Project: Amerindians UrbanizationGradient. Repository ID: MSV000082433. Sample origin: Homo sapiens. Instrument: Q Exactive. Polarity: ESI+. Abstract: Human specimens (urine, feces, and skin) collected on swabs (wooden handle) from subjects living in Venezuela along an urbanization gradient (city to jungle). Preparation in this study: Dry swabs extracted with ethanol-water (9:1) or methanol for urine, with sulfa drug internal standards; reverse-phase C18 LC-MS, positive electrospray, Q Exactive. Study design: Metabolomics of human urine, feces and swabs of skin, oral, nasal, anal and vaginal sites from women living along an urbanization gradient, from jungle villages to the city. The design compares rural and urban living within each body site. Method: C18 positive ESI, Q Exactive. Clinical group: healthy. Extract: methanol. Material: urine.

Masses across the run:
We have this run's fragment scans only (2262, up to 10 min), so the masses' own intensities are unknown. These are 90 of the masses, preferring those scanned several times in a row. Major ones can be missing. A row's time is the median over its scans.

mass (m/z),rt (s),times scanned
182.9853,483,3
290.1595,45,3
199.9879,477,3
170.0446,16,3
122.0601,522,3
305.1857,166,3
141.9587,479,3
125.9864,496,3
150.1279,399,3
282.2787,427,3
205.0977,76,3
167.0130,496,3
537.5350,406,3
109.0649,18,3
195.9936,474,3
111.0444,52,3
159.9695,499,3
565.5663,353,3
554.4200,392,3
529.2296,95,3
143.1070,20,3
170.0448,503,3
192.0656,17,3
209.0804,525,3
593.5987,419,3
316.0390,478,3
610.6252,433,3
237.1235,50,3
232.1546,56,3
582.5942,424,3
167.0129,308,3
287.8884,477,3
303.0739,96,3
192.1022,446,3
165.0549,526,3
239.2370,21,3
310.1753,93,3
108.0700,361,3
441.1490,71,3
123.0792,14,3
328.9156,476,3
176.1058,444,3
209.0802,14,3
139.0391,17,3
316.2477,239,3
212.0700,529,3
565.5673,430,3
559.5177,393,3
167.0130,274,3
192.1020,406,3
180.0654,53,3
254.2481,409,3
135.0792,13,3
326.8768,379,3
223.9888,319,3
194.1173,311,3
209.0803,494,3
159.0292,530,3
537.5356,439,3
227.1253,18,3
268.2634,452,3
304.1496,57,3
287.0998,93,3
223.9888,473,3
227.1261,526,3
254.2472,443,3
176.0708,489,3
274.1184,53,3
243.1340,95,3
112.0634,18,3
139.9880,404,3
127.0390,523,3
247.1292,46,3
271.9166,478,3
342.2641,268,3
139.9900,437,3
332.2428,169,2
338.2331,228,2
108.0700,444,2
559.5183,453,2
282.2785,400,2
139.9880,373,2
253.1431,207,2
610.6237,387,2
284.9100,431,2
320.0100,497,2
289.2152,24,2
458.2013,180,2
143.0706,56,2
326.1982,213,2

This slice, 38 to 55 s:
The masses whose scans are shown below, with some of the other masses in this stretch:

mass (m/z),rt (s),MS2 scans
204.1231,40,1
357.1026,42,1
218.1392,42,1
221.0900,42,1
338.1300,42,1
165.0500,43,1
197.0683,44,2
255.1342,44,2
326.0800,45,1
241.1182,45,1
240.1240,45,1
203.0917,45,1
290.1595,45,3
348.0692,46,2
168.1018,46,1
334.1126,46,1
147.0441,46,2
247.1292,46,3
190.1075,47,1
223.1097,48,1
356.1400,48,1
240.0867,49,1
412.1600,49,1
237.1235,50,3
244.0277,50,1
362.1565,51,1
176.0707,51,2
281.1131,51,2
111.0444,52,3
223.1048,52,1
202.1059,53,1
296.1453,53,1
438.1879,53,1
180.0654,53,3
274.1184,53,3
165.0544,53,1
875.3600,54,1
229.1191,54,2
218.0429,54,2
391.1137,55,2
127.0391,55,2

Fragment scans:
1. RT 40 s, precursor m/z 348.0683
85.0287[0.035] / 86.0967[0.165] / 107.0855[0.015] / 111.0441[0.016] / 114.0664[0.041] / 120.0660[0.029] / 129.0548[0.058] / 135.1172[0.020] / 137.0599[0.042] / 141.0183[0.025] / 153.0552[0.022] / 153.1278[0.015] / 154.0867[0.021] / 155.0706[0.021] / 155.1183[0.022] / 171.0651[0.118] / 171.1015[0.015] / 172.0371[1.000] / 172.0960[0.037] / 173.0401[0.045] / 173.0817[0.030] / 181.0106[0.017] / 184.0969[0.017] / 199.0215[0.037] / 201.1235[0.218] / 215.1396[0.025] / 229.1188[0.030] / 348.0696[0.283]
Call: Ion C14H15NNaO8+, likely [M+Na]+ of C14H15NO8; structure open.
Possible structures for C14H15NO8 [M+Na]+ (probability): Dihyroxy-1H-indole glucuronide I, O=C(O)C1OC(Oc2cc3[nH]ccc3cc2O)C(O)C(O)C1O: 8% | O=C1Nc2ccccc2C1OC1OC(C(=O)O)C(O)C(O)C1O (in silico): 5% | none of these: 87%
Peak formulas, by exact mass: m/z 129.0548 C6H9O3+ | m/z 137.0599 C8H9O2+ | m/z 171.0651 C8H11O4+ | m/z 172.0371 C8H7NNaO2+ | m/z 348.0696 C14H15NNaO8+ (precursor)

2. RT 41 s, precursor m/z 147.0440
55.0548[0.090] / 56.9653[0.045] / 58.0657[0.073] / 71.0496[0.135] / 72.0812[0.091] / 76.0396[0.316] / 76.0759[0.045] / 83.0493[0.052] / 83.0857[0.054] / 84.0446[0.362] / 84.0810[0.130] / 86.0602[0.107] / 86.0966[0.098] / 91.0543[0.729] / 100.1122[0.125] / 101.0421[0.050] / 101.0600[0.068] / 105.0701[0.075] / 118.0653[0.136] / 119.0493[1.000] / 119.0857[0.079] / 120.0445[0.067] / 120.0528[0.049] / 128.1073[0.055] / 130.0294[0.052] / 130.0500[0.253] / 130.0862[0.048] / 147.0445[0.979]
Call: Mass differences fit CO to 119.0493. Low-mass fragments fit 91.0543 C7H7+, 86.0602 C4H8NO+, 84.0810 C5H10N+, 84.0446 C4H6NO+, 83.0493 C5H7O+, 72.0812 C4H10N+, 71.0496 C4H7O+, 58.0657 C3H8N+, 55.0548 C4H7+.

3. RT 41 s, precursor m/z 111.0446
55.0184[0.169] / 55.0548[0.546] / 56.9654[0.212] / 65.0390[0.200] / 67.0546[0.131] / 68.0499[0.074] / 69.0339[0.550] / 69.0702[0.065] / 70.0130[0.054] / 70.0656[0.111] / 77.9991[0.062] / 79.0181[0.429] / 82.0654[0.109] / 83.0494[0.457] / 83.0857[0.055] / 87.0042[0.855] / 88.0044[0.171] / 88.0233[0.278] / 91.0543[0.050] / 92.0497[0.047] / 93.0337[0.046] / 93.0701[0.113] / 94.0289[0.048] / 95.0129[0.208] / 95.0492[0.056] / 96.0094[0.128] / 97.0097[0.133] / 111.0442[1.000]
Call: Mass differences fit CO to 83.0494, CH4O to 79.0181, C2H2O to 69.0339, CH2O2 to 65.0390. Low-mass fragments fit 95.0492 C6H7O+, 95.0129 C5H3O2+, 93.0337 C6H5O+, 83.0494 C5H7O+, 79.0181 C5H3O+, 69.0339 C4H5O+, 67.0546 C5H7+, 65.0390 C5H5+, 55.0548 C4H7+, 55.0184 C3H3O+.

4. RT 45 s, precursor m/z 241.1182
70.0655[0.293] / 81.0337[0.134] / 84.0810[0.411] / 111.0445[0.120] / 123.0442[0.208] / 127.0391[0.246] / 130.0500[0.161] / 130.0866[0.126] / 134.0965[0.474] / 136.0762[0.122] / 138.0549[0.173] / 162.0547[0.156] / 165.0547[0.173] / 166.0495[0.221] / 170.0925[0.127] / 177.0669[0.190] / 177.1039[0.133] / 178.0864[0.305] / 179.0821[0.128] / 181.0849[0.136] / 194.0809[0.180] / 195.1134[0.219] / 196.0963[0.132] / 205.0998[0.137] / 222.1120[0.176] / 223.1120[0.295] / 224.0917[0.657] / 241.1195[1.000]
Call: Ion formula C11H17N2O4+; adduct and structure open.
Peak formulas, by exact mass: m/z 70.0655 C4H8N+ | m/z 81.0337 C5H5O+ | m/z 84.0810 C5H10N+ | m/z 111.0445 C6H7O2+ | m/z 123.0442 C7H7O2+ | m/z 127.0391 C6H7O3+ | m/z 130.0500 C5H8NO3+ | m/z 130.0866 C6H12NO2+ | m/z 134.0965 C9H12N+ | m/z 136.0762 C8H10NO+ | m/z 138.0549 C7H8NO2+ | m/z 162.0547 C9H8NO2+ | m/z 165.0547 C9H9O3+ (C2H8N2O lost) | m/z 166.0495 C8H8NO3+ (C3H9NO lost) | m/z 177.0669 C9H9N2O2+ | m/z 178.0864 C10H12NO2+ (CH5NO2 lost) | m/z 179.0821 C9H11N2O2+ (C2H6O2 lost) | m/z 194.0809 C10H12NO3+ (CH5NO lost) | m/z 195.1134 C10H15N2O2+ (CH2O2 lost) | m/z 196.0963 C10H14NO3+ (CH3NO lost) | m/z 224.0917 C11H14NO4+ (NH3 lost) | m/z 241.1195 C11H17N2O4+ (precursor)

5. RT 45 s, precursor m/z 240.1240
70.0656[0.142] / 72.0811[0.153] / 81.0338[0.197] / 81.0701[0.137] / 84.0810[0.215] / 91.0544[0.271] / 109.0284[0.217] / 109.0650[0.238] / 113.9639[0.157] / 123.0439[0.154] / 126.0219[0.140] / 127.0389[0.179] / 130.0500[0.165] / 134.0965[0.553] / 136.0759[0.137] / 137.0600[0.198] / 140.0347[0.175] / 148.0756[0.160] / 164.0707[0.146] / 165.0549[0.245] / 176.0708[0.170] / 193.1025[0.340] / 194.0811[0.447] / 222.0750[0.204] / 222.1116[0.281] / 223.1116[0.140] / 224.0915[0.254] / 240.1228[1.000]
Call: Best ion formula, uncertain: C12H18NO4+.
Possible structures for C12H17NO4 [M+H]+ (probability): CCOC(=O)c1[nH]c(C)c(CCC(=O)O)c1C: 14% | CC12C(=O)N(CCO)C(=O)C1(C)C1CCC2O1: 4% | none of these: 82%
Peak formulas, by exact mass: m/z 70.0656 C4H8N+ | m/z 72.0811 C4H10N+ | m/z 81.0338 C5H5O+ | m/z 81.0701 C6H9+ | m/z 84.0810 C5H10N+ | m/z 91.0544 C7H7+ | m/z 109.0284 C6H5O2+ | m/z 109.0650 C7H9O+ | m/z 123.0439 C7H7O2+ | m/z 127.0389 C6H7O3+ | m/z 130.0500 C5H8NO3+ | m/z 134.0965 C9H12N+ | m/z 136.0759 C8H10NO+ | m/z 137.0600 C8H9O2+ | m/z 140.0347 C6H6NO3+ | m/z 148.0756 C9H10NO+ (C3H8O3 lost) | m/z 164.0707 C9H10NO2+ (C3H8O2 lost) | m/z 165.0549 C9H9O3+ (C3H9NO lost) | m/z 176.0708 C10H10NO2+ | m/z 194.0811 C10H12NO3+ (C2H6O lost) | m/z 224.0915 C11H14NO4+ (CH4 lost) | m/z 240.1228 C12H18NO4+ (precursor)

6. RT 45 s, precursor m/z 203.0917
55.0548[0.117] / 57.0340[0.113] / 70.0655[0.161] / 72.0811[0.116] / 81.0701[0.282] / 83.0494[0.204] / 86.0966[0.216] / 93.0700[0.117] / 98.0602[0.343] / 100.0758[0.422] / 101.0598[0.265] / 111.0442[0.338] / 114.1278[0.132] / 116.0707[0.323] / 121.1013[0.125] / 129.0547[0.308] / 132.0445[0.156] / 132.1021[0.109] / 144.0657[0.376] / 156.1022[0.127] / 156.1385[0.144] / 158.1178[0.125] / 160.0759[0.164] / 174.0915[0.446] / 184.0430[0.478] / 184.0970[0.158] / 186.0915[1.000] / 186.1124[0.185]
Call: Mass differences fit C6H10O4 to 57.0340. Low-mass fragments fit 144.0657 C6H10NO3+, 111.0442 C6H7O2+, 101.0598 C5H9O2+, 100.0758 C5H10NO+, 98.0602 C5H8NO+, 93.0700 C7H9+, 83.0494 C5H7O+, 81.0701 C6H9+, 72.0811 C4H10N+, 70.0655 C4H8N+, 57.0340 C3H5O+, 55.0548 C4H7+.

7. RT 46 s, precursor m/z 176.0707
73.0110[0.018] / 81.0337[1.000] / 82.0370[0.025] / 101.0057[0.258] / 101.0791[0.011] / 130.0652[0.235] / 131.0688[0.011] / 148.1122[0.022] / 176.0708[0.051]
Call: Ion C10H10NO2+, likely [M+H]+ of C10H9NO2; structure open.
Possible structures for C10H9NO2 [M+H]+ (probability): O=Cc1cccn1Cc1ccco1: 46% | none of these: 54%
Peak formulas, by exact mass: m/z 81.0337 C5H5O+ (C5H5NO lost) | m/z 130.0652 C9H8N+ (CH2O2 lost) | m/z 176.0708 C10H10NO2+ (precursor)

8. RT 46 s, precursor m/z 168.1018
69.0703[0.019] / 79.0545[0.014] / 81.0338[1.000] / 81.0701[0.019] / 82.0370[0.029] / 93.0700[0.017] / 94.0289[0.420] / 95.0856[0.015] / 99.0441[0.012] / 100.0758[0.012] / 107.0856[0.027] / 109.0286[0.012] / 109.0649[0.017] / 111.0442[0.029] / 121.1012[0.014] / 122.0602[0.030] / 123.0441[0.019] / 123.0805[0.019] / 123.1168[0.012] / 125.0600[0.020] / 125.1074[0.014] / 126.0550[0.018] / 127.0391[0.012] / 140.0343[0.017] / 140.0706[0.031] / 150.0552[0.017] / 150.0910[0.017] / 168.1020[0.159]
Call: Ion formula C9H14NO2+; adduct and structure open.
Peak formulas, by exact mass: m/z 81.0338 C5H5O+ (C4H9NO lost) | m/z 94.0289 C5H4NO+ (C4H10O lost) | m/z 168.1020 C9H14NO2+ (precursor)

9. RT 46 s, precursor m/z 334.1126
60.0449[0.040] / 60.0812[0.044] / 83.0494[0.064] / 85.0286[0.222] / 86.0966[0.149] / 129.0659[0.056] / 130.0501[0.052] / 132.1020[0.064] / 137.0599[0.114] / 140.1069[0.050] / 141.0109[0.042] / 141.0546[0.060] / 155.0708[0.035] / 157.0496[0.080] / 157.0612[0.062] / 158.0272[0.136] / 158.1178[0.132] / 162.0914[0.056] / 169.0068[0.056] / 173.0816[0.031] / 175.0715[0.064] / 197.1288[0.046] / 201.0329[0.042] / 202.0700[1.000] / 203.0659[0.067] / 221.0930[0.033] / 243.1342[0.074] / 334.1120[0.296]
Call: Ion C12H17N5NaO5+, likely [M+Na]+ of C12H17N5O5; structure open.
Possible structures for C12H17N5O5 [M+Na]+ (probability): N2,N2-Dimethylguanosine, CN(C)c1nc2c(ncn2C2OC(CO)C(O)C2O)c(=O)[nH]1: 9% | CCNc1nc2c(ncn2C2OC(CO)C(O)C2O)c(=O)[nH]1: 4% | none of these: 87%
Peak formulas, by exact mass: m/z 60.0449 C2H6NO+ | m/z 60.0812 C3H10N+ | m/z 83.0494 C5H7O+ | m/z 85.0286 C4H5O2+ | m/z 86.0966 C5H12N+ | m/z 129.0659 C5H9N2O2+ | m/z 130.0501 C5H8NO3+ | m/z 132.1020 C6H14NO2+ | m/z 137.0599 C8H9O2+ | m/z 140.1069 C8H14NO+ | m/z 141.0546 C7H9O3+ | m/z 157.0612 C6H9N2O3+ | m/z 158.1178 C8H16NO2+ | m/z 162.0914 C10H12NO+ | m/z 175.0715 C6H11N2O4+ | m/z 197.1288 C10H17N2O2+ | m/z 202.0700 C7H9N5NaO+ | m/z 203.0659 C7H11N2O5+ | m/z 334.1120 C12H17N5NaO5+ (precursor)

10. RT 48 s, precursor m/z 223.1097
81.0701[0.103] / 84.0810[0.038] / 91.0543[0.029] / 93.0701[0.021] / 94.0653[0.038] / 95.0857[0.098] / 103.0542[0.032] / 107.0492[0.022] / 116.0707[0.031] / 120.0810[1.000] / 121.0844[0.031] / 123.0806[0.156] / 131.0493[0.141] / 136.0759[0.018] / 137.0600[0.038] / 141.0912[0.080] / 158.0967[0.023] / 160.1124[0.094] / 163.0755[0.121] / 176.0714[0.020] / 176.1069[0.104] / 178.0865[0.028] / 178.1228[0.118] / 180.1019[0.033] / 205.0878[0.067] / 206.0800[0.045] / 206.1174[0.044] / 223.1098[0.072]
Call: Low-mass fragments fit 160.1124 C11H14N+, 141.0912 C8H13O2+, 123.0806 C8H11O+, 120.0810 C8H10N+, 95.0857 C7H11+, 81.0701 C6H9+.

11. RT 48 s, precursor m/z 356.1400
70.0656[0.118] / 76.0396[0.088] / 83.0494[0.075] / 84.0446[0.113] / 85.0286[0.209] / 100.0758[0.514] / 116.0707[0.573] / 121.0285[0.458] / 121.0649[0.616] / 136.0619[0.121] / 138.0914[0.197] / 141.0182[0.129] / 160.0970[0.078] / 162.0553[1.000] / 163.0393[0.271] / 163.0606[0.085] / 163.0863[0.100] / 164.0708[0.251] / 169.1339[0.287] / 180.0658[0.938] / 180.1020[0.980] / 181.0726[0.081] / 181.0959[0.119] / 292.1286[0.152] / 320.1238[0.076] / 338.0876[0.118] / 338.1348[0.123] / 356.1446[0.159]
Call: Low-mass fragments fit 169.1339 C9H17N2O+, 138.0914 C8H12NO+, 121.0649 C8H9O+, 116.0707 C5H10NO2+, 100.0758 C5H10NO+, 85.0286 C4H5O2+, 84.0446 C4H6NO+, 83.0494 C5H7O+, 76.0396 C2H6NO2+, 70.0656 C4H8N+.

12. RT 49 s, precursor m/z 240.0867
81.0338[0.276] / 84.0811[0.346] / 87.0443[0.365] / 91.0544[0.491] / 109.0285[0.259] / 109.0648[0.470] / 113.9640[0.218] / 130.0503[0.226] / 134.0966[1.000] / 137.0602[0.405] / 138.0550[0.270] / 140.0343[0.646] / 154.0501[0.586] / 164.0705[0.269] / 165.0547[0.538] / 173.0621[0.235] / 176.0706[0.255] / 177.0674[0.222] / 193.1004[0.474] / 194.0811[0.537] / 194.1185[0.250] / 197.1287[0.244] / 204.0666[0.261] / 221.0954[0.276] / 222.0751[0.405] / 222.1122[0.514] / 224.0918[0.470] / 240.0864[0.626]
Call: Ion C11H14NO5+, likely [M+H]+ of C11H13NO5; structure open. Likely class: Carboxylic acids and derivatives.
Peak formulas, by exact mass: m/z 81.0338 C5H5O+ | m/z 84.0811 C5H10N+ | m/z 87.0443 C4H7O2+ | m/z 91.0544 C7H7+ | m/z 109.0285 C6H5O2+ | m/z 109.0648 C7H9O+ | m/z 130.0503 C5H8NO3+ | m/z 134.0966 C9H12N+ | m/z 137.0602 C8H9O2+ | m/z 138.0550 C7H8NO2+ | m/z 140.0343 C6H6NO3+ | m/z 154.0501 C7H8NO3+ (C4H6O2 lost) | m/z 164.0705 C9H10NO2+ (C2H4O3 lost) | m/z 165.0547 C9H9O3+ (C2H5NO2 lost) | m/z 176.0706 C10H10NO2+ (CH2O2 + H2O lost) | m/z 194.0811 C10H12NO3+ (CH2O2 lost) | m/z 204.0666 C11H10NO3+ (2 H2O lost) | m/z 240.0864 C11H14NO5+ (precursor)

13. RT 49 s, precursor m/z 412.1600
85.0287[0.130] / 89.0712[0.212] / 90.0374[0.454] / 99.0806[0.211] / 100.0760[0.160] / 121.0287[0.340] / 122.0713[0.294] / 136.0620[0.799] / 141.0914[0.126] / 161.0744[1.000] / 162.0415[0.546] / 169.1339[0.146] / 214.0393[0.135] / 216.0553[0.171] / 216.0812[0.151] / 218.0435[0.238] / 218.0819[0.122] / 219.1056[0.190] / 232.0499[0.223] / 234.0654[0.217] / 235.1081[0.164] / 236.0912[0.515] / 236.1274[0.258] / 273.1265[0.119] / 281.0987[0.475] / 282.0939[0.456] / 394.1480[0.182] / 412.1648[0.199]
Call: Mass differences fit C6H8O6 to 236.1274. Low-mass fragments fit 169.1339 C9H17N2O+, 141.0914 C8H13O2+, 136.0620 C5H6N5+, 122.0713 C6H8N3+, 100.0760 C5H10NO+, 99.0806 C6H11O+, 89.0712 C3H9N2O+, 85.0287 C4H5O2+.

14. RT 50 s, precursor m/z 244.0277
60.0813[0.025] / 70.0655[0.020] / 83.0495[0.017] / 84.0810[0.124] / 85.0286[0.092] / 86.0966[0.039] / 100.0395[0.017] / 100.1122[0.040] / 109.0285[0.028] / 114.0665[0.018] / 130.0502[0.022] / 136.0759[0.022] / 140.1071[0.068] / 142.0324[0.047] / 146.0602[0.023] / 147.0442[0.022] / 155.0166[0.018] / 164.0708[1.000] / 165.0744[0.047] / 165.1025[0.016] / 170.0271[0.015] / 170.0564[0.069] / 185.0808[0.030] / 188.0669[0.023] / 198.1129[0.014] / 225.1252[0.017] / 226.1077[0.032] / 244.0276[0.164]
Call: Mass differences fit SO3 to 164.0708. Candidate ion formulas, none certain: C9H10NO5S+ 0.68. If right, neutral C9H9NO5S, [M+H]+. If C9H10NO5S+: peaks explained: 164.0708 C9H10NO2+, 142.0324 C6H8NOS+, 85.0286 C4H5O2+.

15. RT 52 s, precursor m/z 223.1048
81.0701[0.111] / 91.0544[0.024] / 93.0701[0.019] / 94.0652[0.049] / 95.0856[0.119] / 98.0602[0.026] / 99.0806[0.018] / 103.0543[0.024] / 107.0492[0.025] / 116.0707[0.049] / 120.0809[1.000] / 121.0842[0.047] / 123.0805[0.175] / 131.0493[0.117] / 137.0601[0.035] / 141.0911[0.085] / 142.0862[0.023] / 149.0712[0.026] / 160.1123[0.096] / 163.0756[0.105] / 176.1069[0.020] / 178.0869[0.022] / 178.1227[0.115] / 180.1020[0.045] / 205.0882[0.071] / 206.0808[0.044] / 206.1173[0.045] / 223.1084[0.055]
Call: Low-mass fragments fit 123.0805 C8H11O+, 95.0856 C7H11+, 81.0701 C6H9+.

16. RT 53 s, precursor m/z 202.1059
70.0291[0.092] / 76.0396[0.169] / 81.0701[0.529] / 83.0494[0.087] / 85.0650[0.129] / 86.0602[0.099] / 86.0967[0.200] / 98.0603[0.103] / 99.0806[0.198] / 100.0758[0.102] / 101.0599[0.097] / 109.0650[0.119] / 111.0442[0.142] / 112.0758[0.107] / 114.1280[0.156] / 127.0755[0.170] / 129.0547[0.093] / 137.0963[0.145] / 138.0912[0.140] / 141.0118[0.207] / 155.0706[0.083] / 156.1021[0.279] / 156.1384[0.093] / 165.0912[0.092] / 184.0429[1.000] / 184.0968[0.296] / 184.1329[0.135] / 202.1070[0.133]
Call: Ion C9H16NO4+, likely [M+H]+ of C9H15NO4; structure open.
Peak formulas, by exact mass: m/z 70.0291 C3H4NO+ | m/z 76.0396 C2H6NO2+ | m/z 81.0701 C6H9+ | m/z 83.0494 C5H7O+ | m/z 85.0650 C5H9O+ | m/z 86.0602 C4H8NO+ | m/z 86.0967 C5H12N+ | m/z 98.0603 C5H8NO+ | m/z 99.0806 C6H11O+ | m/z 100.0758 C5H10NO+ | m/z 101.0599 C5H9O2+ | m/z 109.0650 C7H9O+ (C2H7NO3 lost) | m/z 111.0442 C6H7O2+ (C3H9NO2 lost) | m/z 112.0758 C6H10NO+ (C3H6O3 lost) | m/z 114.1280 C7H16N+ (C2O4 lost) | m/z 127.0755 C7H11O2+ (C2H5NO2 lost) | m/z 129.0547 C6H9O3+ (C3H7NO lost) | m/z 138.0912 C8H12NO+ (CH2O2 + H2O lost) | m/z 155.0706 C8H11O3+ (CH5NO lost) | m/z 156.1021 C8H14NO2+ (CH2O2 lost) | m/z 184.0968 C9H14NO3+ (H2O lost) | m/z 202.1070 C9H16NO4+ (precursor)

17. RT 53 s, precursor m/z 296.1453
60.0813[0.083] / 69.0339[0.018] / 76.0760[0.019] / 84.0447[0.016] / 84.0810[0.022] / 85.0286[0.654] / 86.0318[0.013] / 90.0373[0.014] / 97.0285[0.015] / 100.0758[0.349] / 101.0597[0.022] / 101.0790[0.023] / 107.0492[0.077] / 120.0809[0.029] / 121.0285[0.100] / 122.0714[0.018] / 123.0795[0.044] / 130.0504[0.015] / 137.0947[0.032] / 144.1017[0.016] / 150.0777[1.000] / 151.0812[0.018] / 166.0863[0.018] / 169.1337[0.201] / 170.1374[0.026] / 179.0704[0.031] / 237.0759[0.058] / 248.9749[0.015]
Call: Best ion formula, uncertain: C13H23NNaO5+. Another ion of the same compound would help confirm this.

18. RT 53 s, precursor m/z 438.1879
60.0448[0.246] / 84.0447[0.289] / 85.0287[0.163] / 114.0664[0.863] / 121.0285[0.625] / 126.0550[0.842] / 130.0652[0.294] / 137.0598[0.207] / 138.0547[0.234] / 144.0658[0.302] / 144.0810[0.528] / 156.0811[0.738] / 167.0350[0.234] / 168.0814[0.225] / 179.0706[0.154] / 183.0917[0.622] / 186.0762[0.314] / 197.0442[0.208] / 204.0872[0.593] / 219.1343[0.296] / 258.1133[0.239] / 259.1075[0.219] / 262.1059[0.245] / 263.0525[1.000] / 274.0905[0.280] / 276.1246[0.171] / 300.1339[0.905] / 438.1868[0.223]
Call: Low-mass fragments fit 156.0811 C11H10N+, 144.0810 C10H10N+, 144.0658 C6H10NO3+, 130.0652 C9H8N+, 114.0664 C4H8N3O+, 85.0287 C4H5O2+, 84.0447 C4H6NO+, 60.0448 C2H6NO+. Candidate ion formulas, none certain: C20H28N3O8+ 0.34.

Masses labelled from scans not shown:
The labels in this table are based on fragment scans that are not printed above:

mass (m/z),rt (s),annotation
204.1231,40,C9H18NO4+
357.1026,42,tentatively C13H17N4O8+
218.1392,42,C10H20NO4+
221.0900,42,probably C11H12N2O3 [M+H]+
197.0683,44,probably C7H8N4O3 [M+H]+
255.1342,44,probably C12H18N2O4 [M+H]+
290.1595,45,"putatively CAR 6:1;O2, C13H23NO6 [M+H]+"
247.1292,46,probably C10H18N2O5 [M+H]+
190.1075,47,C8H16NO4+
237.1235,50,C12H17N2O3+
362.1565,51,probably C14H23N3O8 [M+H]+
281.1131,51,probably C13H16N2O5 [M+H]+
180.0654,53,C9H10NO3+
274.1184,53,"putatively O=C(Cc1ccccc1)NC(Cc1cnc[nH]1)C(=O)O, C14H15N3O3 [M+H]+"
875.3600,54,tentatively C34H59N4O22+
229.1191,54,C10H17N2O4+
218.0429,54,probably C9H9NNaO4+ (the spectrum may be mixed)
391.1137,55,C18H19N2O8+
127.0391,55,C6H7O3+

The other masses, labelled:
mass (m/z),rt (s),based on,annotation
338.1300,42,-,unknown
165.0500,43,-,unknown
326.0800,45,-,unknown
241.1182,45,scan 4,C11H17N2O4+
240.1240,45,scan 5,tentatively C12H18NO4+
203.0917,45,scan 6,unknown
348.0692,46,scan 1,probably C14H15NO8 [M+Na]+
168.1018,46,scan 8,C9H14NO2+
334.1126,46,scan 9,probably C12H17N5O5 [M+Na]+
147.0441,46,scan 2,unknown
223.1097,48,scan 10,unknown
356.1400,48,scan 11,unknown
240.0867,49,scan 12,probably C11H13NO5 [M+H]+
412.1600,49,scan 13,unknown
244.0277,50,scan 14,unknown
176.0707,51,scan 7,probably C10H9NO2 [M+H]+
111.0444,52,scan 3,unknown
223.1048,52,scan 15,unknown
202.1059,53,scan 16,probably C9H15NO4 [M+H]+
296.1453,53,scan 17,tentatively C13H23NNaO5+
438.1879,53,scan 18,unknown
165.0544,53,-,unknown